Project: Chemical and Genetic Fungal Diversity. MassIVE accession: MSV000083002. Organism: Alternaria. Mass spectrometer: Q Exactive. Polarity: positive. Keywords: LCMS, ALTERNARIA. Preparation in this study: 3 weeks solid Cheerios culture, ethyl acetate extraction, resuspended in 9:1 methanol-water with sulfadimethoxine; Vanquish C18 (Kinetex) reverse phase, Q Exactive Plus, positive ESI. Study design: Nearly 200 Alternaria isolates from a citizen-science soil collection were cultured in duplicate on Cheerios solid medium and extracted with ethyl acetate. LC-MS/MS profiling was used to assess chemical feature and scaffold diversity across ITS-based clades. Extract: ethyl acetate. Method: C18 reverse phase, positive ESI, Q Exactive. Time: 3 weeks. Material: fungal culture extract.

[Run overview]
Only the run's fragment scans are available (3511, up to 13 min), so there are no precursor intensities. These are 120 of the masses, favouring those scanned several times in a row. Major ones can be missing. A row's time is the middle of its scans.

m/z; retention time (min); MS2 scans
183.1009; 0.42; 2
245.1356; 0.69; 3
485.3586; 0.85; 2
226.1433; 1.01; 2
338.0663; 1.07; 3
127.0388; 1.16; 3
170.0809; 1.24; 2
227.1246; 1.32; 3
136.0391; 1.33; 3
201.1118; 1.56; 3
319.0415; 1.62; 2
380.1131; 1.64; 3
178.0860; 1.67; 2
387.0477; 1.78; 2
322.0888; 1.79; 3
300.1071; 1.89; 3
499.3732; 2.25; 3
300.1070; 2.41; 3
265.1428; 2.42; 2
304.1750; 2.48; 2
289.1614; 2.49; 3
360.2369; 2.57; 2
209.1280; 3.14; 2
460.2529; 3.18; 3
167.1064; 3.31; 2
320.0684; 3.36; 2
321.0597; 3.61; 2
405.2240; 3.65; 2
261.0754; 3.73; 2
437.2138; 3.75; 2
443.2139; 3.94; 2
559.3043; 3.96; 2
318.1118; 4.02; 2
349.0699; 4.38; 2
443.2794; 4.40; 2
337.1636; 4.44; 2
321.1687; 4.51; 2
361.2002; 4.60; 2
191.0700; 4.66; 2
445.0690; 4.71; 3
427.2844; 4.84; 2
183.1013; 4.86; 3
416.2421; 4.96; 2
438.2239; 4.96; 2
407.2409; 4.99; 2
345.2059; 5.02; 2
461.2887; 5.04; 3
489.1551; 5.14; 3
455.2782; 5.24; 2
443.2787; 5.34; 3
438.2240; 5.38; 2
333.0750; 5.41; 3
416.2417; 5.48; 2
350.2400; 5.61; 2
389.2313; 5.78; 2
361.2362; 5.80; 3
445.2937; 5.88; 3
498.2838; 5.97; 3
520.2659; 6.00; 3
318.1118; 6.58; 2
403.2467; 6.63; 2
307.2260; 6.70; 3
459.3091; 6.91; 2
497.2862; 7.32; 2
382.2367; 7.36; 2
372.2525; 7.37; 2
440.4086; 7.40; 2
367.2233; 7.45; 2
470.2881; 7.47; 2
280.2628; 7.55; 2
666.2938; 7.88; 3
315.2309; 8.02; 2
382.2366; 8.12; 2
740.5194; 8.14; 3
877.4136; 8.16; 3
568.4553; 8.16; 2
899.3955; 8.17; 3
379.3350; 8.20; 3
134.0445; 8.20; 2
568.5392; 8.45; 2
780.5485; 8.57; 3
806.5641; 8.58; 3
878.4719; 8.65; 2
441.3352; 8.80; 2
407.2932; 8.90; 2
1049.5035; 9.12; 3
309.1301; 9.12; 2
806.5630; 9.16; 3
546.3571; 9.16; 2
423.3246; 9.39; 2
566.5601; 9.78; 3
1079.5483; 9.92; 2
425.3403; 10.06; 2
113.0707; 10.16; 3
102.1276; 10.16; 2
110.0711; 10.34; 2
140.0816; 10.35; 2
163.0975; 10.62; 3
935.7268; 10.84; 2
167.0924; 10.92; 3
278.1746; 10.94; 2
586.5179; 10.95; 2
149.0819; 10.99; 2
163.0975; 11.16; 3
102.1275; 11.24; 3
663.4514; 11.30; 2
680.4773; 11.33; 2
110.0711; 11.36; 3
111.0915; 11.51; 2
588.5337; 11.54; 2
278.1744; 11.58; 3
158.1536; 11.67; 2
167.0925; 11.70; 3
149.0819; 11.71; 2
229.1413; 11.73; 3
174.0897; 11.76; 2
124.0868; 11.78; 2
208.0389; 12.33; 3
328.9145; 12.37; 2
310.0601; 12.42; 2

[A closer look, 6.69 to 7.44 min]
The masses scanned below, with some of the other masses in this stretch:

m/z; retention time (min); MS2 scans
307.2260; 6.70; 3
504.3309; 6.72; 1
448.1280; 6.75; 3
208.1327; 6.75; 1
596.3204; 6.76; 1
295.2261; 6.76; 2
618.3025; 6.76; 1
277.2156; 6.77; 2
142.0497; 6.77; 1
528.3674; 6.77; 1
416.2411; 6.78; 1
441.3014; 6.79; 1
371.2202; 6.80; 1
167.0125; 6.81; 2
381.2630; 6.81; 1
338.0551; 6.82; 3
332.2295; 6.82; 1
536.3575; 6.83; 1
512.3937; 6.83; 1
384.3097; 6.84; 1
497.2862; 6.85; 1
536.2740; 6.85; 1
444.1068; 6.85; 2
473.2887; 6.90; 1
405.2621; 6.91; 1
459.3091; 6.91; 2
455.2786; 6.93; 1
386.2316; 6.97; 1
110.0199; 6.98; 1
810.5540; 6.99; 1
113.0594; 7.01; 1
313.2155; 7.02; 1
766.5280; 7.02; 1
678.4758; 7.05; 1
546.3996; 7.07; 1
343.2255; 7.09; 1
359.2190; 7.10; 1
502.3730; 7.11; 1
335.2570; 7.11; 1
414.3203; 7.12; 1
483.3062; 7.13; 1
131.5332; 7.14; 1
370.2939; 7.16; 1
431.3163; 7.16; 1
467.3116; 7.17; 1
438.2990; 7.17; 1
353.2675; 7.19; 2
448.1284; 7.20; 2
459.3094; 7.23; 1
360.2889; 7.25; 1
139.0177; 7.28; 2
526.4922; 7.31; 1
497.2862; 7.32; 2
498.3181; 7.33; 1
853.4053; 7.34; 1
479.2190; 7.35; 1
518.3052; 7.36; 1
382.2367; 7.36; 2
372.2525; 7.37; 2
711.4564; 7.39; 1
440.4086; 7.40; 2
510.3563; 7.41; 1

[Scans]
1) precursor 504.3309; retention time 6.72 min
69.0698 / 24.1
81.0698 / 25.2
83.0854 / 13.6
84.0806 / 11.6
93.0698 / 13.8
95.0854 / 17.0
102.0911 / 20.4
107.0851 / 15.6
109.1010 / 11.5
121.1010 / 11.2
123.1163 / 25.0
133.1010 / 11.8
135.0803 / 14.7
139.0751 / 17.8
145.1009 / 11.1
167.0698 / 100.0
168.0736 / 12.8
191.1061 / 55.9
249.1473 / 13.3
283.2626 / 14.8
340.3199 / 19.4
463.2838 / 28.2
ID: Composition C29H46NO6+; not identified further. (p = 0.96).
Peaks: 340.3199 C21H42NO2+; 283.2626 C18H35O2+; 249.1473 C15H21O3+; 191.1061 C12H15O2+; 167.0698 C9H11O3+; 145.1009 C11H13+; 139.0751 C8H11O2+; 135.0803 C9H11O+; 133.1010 C10H13+; 123.1163 C9H15+; 121.1010 C9H13+; 109.1010 C8H13+; 107.0851 C8H11+; 95.0854 C7H11+; 93.0698 C7H9+; 83.0854 C6H11+; 81.0698 C6H9+; 69.0698 C5H9+

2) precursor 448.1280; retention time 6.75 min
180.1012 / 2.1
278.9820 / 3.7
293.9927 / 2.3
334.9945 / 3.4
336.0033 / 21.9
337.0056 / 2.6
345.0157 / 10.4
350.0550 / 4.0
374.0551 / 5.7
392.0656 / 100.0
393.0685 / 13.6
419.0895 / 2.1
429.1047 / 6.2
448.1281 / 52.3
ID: Likely metal adduct ion. (p = 0.50)

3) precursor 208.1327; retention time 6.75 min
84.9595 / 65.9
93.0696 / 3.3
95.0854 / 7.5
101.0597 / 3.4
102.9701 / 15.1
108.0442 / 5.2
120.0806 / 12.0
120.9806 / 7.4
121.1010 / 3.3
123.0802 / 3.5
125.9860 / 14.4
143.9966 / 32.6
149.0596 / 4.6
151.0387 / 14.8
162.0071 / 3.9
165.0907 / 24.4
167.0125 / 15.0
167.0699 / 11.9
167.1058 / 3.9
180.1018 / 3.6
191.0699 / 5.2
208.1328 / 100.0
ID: Tentative composition C12H18NO2+. Some main peaks are unassigned, so the spectrum may be mixed.

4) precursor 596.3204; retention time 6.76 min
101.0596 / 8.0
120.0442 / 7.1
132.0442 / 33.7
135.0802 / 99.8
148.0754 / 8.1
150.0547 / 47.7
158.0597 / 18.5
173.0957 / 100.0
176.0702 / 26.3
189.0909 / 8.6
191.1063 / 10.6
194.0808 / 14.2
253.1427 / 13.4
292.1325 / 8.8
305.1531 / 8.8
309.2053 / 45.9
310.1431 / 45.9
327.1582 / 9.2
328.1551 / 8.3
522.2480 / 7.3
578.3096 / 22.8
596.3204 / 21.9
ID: Composition C34H46NO8+; not identified further. (p = 0.99). Class: Benzene and substituted derivatives.
Peaks: 596.3204 precursor; 578.3096 C34H44NO7+; 522.2480 C30H36NO7+; 327.1582 C20H23O4+; 310.1431 C19H20NO3+; 309.2053 C18H29O4+; 305.1531 C21H21O2+; 292.1325 C19H18NO2+; 253.1427 C14H21O4+; 194.0808 C10H12NO3+; 191.1063 C12H15O2+; 189.0909 C12H13O2+; 176.0702 C10H10NO2+; 173.0957 C12H13O+; 158.0597 C10H8NO+; 150.0547 C8H8NO2+; 148.0754 C9H10NO+; 135.0802 C9H11O+; 132.0442 C8H6NO+; 120.0442 C7H6NO+; 101.0596 C5H9O2+

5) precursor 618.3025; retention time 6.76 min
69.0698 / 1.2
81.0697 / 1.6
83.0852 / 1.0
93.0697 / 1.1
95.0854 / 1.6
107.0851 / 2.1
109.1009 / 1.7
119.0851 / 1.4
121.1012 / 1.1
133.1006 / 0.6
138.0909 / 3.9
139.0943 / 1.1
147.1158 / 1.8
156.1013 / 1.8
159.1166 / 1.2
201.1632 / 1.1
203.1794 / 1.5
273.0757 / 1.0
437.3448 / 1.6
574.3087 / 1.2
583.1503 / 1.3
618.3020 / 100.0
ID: C34H45NNaO8+; most likely C34H45NO8 as [M+Na]+. No structure assigned. (p = 0.92). Class: Benzene and substituted derivatives. Another ion of the same compound would help confirm this.
Peaks: 618.3020 precursor; 273.0757 C15H13O5+; 203.1794 C15H23+; 201.1632 C15H21+; 159.1166 C12H15+; 156.1013 C8H14NO2+; 147.1158 C11H15+; 138.0909 C8H12NO+; 133.1006 C10H13+; 121.1012 C9H13+; 119.0851 C9H11+; 109.1009 C8H13+; 107.0851 C8H11+; 95.0854 C7H11+; 93.0697 C7H9+; 83.0852 C6H11+; 81.0697 C6H9+; 69.0698 C5H9+

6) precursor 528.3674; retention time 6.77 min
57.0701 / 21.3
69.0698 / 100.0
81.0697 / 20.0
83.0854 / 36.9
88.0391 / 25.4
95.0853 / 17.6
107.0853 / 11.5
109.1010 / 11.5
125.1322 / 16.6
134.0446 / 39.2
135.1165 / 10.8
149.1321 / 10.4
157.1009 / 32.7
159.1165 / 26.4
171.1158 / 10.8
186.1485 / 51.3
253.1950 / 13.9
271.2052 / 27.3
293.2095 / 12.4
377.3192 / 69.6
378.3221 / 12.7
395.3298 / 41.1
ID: Tentative composition C32H50NO5+. Another ion of the same compound would help confirm this. (p = 0.85).
Peaks: 395.3298 C28H43O+; 377.3192 C28H41+; 293.2095 C18H29O3+; 271.2052 C19H27O+; 253.1950 C19H25+; 186.1485 C10H20NO2+; 171.1158 C13H15+; 159.1165 C12H15+; 157.1009 C12H13+; 149.1321 C11H17+; 135.1165 C10H15+; 134.0446 C4H8NO4+; 125.1322 C9H17+; 109.1010 C8H13+; 107.0853 C8H11+; 95.0853 C7H11+; 88.0391 C3H6NO2+; 83.0854 C6H11+; 81.0697 C6H9+; 69.0698 C5H9+; 57.0701 C4H9+

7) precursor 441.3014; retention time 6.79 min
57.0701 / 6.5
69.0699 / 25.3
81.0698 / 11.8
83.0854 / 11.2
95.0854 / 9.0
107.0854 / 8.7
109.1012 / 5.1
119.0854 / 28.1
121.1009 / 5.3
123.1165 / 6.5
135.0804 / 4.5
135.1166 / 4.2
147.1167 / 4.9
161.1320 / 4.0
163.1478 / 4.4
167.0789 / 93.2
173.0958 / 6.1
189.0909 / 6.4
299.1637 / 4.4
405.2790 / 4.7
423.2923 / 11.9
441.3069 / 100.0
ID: Small ions: 147.1167 C11H15+, 123.1165 C9H15+, 121.1009 C9H13+, 119.0854 C9H11+, 109.1012 C8H13+, 107.0854 C8H11+, 95.0854 C7H11+, 83.0854 C6H11+, 81.0698 C6H9+, 69.0699 C5H9+, 57.0701 C4H9+.

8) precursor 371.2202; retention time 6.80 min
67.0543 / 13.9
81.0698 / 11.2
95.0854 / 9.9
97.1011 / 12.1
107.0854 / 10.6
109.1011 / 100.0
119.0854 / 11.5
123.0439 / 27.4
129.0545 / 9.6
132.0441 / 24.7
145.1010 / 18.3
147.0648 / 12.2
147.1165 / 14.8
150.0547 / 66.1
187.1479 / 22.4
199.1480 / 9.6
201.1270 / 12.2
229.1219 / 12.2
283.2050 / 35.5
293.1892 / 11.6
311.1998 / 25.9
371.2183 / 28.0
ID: Composition C23H31O4+; not identified further. (p = 0.93). Class: Prenol lipids.
Peaks: 371.2183 precursor; 311.1998 C21H27O2+; 293.1892 C21H25O+; 283.2050 C20H27O+; 229.1219 C15H17O2+; 201.1270 C14H17O+; 199.1480 C15H19+; 187.1479 C14H19+; 147.1165 C11H15+; 147.0648 C6H11O4+; 145.1010 C11H13+; 129.0545 C6H9O3+; 123.0439 C7H7O2+; 119.0854 C9H11+; 109.1011 C8H13+; 107.0854 C8H11+; 97.1011 C7H13+; 95.0854 C7H11+; 81.0698 C6H9+; 67.0543 C5H7+

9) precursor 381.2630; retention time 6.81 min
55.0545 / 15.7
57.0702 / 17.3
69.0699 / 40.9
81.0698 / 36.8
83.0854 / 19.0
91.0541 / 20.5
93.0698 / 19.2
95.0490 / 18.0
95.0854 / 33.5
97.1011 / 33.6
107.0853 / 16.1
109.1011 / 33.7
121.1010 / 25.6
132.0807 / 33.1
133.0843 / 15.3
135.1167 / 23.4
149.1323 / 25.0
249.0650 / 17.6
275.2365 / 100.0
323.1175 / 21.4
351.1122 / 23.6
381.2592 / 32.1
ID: Composition C22H37O5+; not identified further. (p = 0.95).
Peaks: 381.2592 precursor; 275.2365 C19H31O+; 149.1323 C11H17+; 135.1167 C10H15+; 121.1010 C9H13+; 109.1011 C8H13+; 107.0853 C8H11+; 97.1011 C7H13+; 95.0854 C7H11+; 95.0490 C6H7O+; 93.0698 C7H9+; 91.0541 C7H7+; 83.0854 C6H11+; 81.0698 C6H9+; 69.0699 C5H9+; 57.0702 C4H9+; 55.0545 C4H7+

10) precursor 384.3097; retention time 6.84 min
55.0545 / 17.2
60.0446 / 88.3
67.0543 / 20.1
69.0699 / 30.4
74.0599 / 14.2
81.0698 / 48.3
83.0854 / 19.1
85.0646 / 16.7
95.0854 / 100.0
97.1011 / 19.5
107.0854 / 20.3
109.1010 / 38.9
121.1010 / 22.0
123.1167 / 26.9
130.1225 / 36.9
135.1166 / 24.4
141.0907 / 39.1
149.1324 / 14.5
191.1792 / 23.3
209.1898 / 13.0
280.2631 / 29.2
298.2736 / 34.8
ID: Composition C22H42NO4+; not identified further. (p = 0.99).
Peaks: 298.2736 C18H36NO2+; 280.2631 C18H34NO+; 209.1898 C14H25O+; 191.1792 C14H23+; 149.1324 C11H17+; 141.0907 C8H13O2+; 135.1166 C10H15+; 123.1167 C9H15+; 121.1010 C9H13+; 109.1010 C8H13+; 107.0854 C8H11+; 97.1011 C7H13+; 95.0854 C7H11+; 85.0646 C5H9O+; 83.0854 C6H11+; 81.0698 C6H9+; 69.0699 C5H9+; 67.0543 C5H7+; 55.0545 C4H7+

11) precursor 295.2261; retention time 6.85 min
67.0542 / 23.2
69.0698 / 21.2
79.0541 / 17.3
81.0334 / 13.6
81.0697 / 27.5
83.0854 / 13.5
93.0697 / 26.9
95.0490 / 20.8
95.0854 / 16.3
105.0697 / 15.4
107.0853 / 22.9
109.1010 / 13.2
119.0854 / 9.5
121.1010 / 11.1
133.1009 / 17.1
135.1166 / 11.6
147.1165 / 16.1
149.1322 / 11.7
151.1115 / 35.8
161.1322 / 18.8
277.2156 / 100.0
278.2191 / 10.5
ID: Tentatively the lipid FA 18:3;O (C18H30O3, [M+H]+). (p = 0.56).
Peaks: 277.2156 C18H29O2+; 161.1322 C12H17+; 151.1115 C10H15O+; 149.1322 C11H17+; 147.1165 C11H15+; 135.1166 C10H15+; 133.1009 C10H13+; 121.1010 C9H13+; 119.0854 C9H11+; 109.1010 C8H13+; 107.0853 C8H11+; 105.0697 C8H9+; 95.0854 C7H11+; 95.0490 C6H7O+; 93.0697 C7H9+; 83.0854 C6H11+; 81.0697 C6H9+; 81.0334 C5H5O+; 79.0541 C6H7+; 69.0698 C5H9+; 67.0542 C5H7+

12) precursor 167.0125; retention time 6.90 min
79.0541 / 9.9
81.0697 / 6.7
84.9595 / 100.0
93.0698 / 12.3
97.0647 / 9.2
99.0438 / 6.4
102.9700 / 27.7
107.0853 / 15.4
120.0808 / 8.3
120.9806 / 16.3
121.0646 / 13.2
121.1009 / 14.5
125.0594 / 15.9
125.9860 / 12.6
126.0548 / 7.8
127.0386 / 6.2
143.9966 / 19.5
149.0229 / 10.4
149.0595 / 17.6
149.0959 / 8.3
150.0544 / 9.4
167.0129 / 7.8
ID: Tentative composition C11H3O2+. May be an in-source fragment. Some main peaks are unassigned, so the spectrum may be mixed.

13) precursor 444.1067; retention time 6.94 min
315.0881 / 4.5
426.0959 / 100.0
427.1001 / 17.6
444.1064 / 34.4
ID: C25H18NO7+; most likely C25H17NO7 as [M+H]+. No structure assigned. (p = 0.74).
Chance of each structure for C25H17NO7 [M+H]+: COc1ccc2c3c(n(-c4ccc(O)c(C(=O)O)c4)c(=O)c2c1OC)-c1ccccc1C3=O, p=0.35; other, p=0.65
Peaks: 444.1064 precursor; 426.0959 C25H16NO6+

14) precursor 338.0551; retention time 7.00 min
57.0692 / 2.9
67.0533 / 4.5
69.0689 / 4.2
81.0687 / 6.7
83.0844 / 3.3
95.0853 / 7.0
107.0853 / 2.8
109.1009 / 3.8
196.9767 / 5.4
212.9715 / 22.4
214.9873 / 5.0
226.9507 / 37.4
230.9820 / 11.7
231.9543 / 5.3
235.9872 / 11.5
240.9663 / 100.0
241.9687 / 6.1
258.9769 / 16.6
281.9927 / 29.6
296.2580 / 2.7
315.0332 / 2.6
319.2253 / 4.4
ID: Likely inorganic or metal-containing ion. (p = 0.80)

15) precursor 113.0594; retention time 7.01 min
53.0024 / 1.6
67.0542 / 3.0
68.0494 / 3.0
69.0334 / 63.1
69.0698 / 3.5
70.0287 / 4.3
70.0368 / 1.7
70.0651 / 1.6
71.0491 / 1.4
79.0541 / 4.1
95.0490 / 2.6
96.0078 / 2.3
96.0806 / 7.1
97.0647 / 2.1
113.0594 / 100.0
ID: [M+H-H2O]+ of C6H10O3; best candidate, uncertain: (Hydroxyethyl)methacrylate, C=C(C)C(=O)OCCO. (p = 0.67).
Chance of each structure for C6H10O3 [M+H-H2O]+: (Hydroxyethyl)methacrylate, C=C(C)C(=O)OCCO, p=0.67; other, p=0.33
Peaks: 113.0594 precursor; 95.0490 C6H7O+; 69.0698 C5H9+; 69.0334 C4H5O+; 67.0542 C5H7+

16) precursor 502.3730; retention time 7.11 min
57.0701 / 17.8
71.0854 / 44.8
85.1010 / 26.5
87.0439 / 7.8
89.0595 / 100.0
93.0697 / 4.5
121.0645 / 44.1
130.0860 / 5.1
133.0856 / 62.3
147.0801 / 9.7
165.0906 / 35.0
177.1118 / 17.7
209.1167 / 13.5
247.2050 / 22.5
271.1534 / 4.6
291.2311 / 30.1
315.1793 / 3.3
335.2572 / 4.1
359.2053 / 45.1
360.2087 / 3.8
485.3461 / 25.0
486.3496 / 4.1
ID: Composition C27H52NO7+; not identified further. (p = 1.00). Class: Benzene and substituted derivatives.
Peaks: 485.3461 C27H49O7+; 359.2053 C18H31O7+; 271.1534 C14H23O5+; 247.2050 C17H27O+; 209.1167 C12H17O3+; 165.0906 C10H13O2+; 147.0801 C10H11O+; 121.0645 C8H9O+; 93.0697 C7H9+; 87.0439 C4H7O2+; 85.1010 C6H13+; 71.0854 C5H11+; 57.0701 C4H9+

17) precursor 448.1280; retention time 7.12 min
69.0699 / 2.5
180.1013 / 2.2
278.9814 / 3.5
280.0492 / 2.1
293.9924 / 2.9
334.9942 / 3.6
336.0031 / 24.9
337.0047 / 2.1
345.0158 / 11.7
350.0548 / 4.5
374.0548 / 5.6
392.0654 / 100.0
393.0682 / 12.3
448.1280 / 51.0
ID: Likely metal adduct ion. (p = 0.50)

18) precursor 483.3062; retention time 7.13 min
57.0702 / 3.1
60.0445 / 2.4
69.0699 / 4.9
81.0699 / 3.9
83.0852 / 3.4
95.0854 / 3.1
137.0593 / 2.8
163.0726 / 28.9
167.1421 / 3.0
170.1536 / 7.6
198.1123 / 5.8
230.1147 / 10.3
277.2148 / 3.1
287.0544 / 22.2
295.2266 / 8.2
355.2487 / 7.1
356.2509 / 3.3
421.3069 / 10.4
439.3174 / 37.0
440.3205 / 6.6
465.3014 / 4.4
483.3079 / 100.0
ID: C28H44NaO5+; most likely C28H44O5 as [M+Na]+. No structure assigned. (p = 0.91).
Peaks: 483.3079 precursor; 439.3174 C27H44NaO3+; 421.3069 C27H42NaO2+; 295.2266 C18H31O3+; 277.2148 C18H29O2+; 167.1421 C11H19O+; 163.0726 C8H12NaO2+; 137.0593 C8H9O2+; 95.0854 C7H11+; 83.0852 C6H11+; 81.0699 C6H9+; 69.0699 C5H9+; 57.0702 C4H9+

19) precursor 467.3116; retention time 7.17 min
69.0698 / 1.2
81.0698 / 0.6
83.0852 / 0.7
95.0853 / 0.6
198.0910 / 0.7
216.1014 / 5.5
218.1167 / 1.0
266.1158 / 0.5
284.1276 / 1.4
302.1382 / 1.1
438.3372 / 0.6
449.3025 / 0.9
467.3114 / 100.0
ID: Composition C28H44NaO4+; not identified further. A better scan would help confirm this.

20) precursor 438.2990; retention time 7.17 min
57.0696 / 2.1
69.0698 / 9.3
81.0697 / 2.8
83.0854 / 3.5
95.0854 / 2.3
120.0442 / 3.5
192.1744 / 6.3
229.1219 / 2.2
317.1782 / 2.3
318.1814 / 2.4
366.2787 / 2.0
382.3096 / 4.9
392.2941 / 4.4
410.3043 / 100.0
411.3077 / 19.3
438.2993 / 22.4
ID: Tentative composition C28H40NO3+. Another ion of the same compound would help confirm this. (p = 0.76).
Peaks: 438.2993 precursor; 410.3043 C27H40NO2+; 392.2941 C27H38NO+; 382.3096 C26H40NO+; 192.1744 C13H22N+; 69.0698 C5H9+

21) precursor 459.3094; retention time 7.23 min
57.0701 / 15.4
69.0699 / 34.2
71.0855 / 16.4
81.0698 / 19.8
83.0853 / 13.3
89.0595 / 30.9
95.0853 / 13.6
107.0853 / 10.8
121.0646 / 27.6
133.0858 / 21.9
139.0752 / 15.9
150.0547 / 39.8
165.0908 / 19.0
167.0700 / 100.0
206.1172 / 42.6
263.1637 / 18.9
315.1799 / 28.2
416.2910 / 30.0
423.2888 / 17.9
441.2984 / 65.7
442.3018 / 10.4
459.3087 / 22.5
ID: C28H43O5+; most likely C28H42O5 as [M+H]+. No structure assigned. (p = 0.87).
Chance of each structure for C28H42O5 [M+H]+: candelalide C, C=C1CCC2C3(C)CCC(C(C)(C)O)OC3CCC2(C)C1Cc1c(OC)oc(C)c(C)c1=O, p=0.09; Alternapyrone B, CCC(C)C=C(C)CCCC(C=C(C)C=C(C)CC(C)c1oc(=O)c(C)c(O)c1C)C(=O)O, p=0.06; C=C1CCC2C(C)(CC(O)C=C(C)C)C(O)CCC2(C)C1Cc1c(OC)oc(C)c(C)c1=O, p=0.05; other, p=0.80
Peaks: 459.3087 precursor; 441.2984 C28H41O4+; 423.2888 C28H39O3+; 416.2910 C26H40O4+•; 263.1637 C16H23O3+; 167.0700 C9H11O3+; 165.0908 C10H13O2+; 139.0752 C8H11O2+; 121.0646 C8H9O+; 107.0853 C8H11+; 95.0853 C7H11+; 83.0853 C6H11+; 81.0698 C6H9+; 71.0855 C5H11+; 69.0699 C5H9+; 57.0701 C4H9+

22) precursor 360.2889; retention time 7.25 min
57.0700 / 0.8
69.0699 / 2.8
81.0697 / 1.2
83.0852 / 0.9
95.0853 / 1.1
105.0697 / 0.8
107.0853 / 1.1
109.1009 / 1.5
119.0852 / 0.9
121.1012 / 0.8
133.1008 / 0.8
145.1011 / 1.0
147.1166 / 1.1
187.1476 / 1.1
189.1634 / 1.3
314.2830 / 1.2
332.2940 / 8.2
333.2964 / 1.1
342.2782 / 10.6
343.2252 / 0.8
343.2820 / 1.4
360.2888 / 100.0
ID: Composition C23H38NO2+; not identified further. (p = 0.99).
Peaks: 360.2888 precursor; 342.2782 C23H36NO+; 332.2940 C22H38NO+; 314.2830 C22H36N+; 189.1634 C14H21+; 187.1476 C14H19+; 147.1166 C11H15+; 145.1011 C11H13+; 133.1008 C10H13+; 121.1012 C9H13+; 119.0852 C9H11+; 109.1009 C8H13+; 107.0853 C8H11+; 105.0697 C8H9+; 95.0853 C7H11+; 83.0852 C6H11+; 81.0697 C6H9+; 69.0699 C5H9+; 57.0700 C4H9+

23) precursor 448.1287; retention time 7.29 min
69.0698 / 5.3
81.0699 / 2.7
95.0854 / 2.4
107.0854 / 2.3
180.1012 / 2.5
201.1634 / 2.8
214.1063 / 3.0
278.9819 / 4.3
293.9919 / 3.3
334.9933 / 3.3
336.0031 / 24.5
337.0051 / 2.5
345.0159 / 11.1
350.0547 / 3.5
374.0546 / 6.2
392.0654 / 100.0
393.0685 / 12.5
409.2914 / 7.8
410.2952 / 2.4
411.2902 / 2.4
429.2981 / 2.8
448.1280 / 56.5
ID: Likely metal adduct ion. (p = 0.50)

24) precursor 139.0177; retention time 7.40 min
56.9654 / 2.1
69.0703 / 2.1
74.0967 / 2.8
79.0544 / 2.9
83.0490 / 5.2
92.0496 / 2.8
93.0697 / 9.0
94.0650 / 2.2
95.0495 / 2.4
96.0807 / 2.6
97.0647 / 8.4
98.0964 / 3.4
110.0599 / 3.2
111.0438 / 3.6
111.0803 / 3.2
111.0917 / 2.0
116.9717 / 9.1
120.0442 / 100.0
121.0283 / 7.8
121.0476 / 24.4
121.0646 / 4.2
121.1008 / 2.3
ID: Unassigned.

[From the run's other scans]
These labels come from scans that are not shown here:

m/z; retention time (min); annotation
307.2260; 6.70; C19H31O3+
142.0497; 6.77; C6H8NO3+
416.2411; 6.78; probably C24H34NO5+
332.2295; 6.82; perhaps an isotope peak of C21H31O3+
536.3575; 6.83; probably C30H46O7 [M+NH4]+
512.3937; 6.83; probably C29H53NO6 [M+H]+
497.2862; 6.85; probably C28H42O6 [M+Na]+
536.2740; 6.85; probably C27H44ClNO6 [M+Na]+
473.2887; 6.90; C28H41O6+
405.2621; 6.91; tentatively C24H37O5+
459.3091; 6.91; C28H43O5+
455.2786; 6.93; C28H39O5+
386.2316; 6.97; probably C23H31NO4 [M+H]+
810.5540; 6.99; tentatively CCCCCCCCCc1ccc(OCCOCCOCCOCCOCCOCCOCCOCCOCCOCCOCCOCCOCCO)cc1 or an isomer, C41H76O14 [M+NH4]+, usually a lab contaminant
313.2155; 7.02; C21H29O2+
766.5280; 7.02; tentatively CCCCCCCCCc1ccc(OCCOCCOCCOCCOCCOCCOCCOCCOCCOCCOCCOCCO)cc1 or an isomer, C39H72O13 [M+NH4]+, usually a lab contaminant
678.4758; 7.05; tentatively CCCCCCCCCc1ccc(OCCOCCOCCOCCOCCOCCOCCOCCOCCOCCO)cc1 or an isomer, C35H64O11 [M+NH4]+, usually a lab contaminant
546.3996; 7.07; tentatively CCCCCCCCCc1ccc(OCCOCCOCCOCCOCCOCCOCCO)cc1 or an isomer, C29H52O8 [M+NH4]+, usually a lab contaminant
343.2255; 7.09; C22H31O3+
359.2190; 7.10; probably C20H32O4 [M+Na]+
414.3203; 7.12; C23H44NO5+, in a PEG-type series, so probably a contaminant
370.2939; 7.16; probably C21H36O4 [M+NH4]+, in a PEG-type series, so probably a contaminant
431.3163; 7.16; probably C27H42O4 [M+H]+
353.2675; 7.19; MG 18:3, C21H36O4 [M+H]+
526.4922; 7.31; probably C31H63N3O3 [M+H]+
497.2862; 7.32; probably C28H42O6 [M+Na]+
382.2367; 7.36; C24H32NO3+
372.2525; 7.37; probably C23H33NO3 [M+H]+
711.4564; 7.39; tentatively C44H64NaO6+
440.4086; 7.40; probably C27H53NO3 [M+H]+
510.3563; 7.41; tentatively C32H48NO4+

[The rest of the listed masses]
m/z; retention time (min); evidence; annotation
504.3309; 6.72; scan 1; C29H46NO6+
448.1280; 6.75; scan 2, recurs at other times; probably a metal adduct ion (perhaps background, or a peak's tail)
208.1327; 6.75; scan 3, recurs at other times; tentatively C12H18NO2+ (the spectrum may be mixed) (perhaps background, or a peak's tail)
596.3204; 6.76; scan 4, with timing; probably [M+H]+ of the molecule that gives 618.3025 (C34H45NO8)
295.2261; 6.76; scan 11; tentatively FA 18:3;O, C18H30O3 [M+H]+
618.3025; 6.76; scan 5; probably C34H45NO8 [M+Na]+
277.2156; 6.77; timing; probably [M+H-H2O]+ of the molecule that gives 295.2261 (tentatively FA 18:3;O)
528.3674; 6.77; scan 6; tentatively C32H50NO5+
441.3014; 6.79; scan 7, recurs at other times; unlabelled (perhaps background, or a peak's tail)
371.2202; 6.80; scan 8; C23H31O4+
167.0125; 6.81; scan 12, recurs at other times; tentatively C11H3O2+ (the spectrum may be mixed) (perhaps background, or a peak's tail)
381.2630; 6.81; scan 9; C22H37O5+
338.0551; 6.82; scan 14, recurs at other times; probably an inorganic or metal-containing ion (perhaps background, or a peak's tail)
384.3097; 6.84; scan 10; C22H42NO4+
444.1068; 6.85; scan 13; probably C25H17NO7 [M+H]+
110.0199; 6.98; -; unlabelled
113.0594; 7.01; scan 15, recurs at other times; tentatively (Hydroxyethyl)methacrylate, C6H10O3 [M+H-H2O]+, usually a lab contaminant (perhaps background, or a peak's tail)
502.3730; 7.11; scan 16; C27H52NO7+, in a PEG-type series, so probably a contaminant
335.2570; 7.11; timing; probably [M+H-H2O]+ of the molecule that gives 353.2675 (MG 18:3)
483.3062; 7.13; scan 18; probably C28H44O5 [M+Na]+
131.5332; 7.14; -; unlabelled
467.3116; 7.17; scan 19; probably C28H44NaO4+
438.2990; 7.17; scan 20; tentatively C28H40NO3+
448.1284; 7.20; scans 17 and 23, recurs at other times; probably a metal adduct ion (perhaps background, or a peak's tail)
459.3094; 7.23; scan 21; probably C28H42O5 [M+H]+
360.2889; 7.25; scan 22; C23H38NO2+
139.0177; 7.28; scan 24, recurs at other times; unlabelled (perhaps background, or a peak's tail)
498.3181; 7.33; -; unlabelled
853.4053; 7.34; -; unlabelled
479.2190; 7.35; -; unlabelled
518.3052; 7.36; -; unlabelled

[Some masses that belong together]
- At 6.76 min, 2 masses probably come from one molecule, tentatively FA 18:3;O (C18H30O3): 295.2261 [M+H]+ and 277.2156 [M+H-H2O]+.
- At 6.76 min, 2 masses probably come from one molecule, C34H45NO8: 618.3025 [M+Na]+ and 596.3204 [M+H]+.
- At 7.19 min, 2 masses probably come from one molecule, MG 18:3 (C21H36O4): 353.2675 [M+H]+ and 335.2570 [M+H-H2O]+.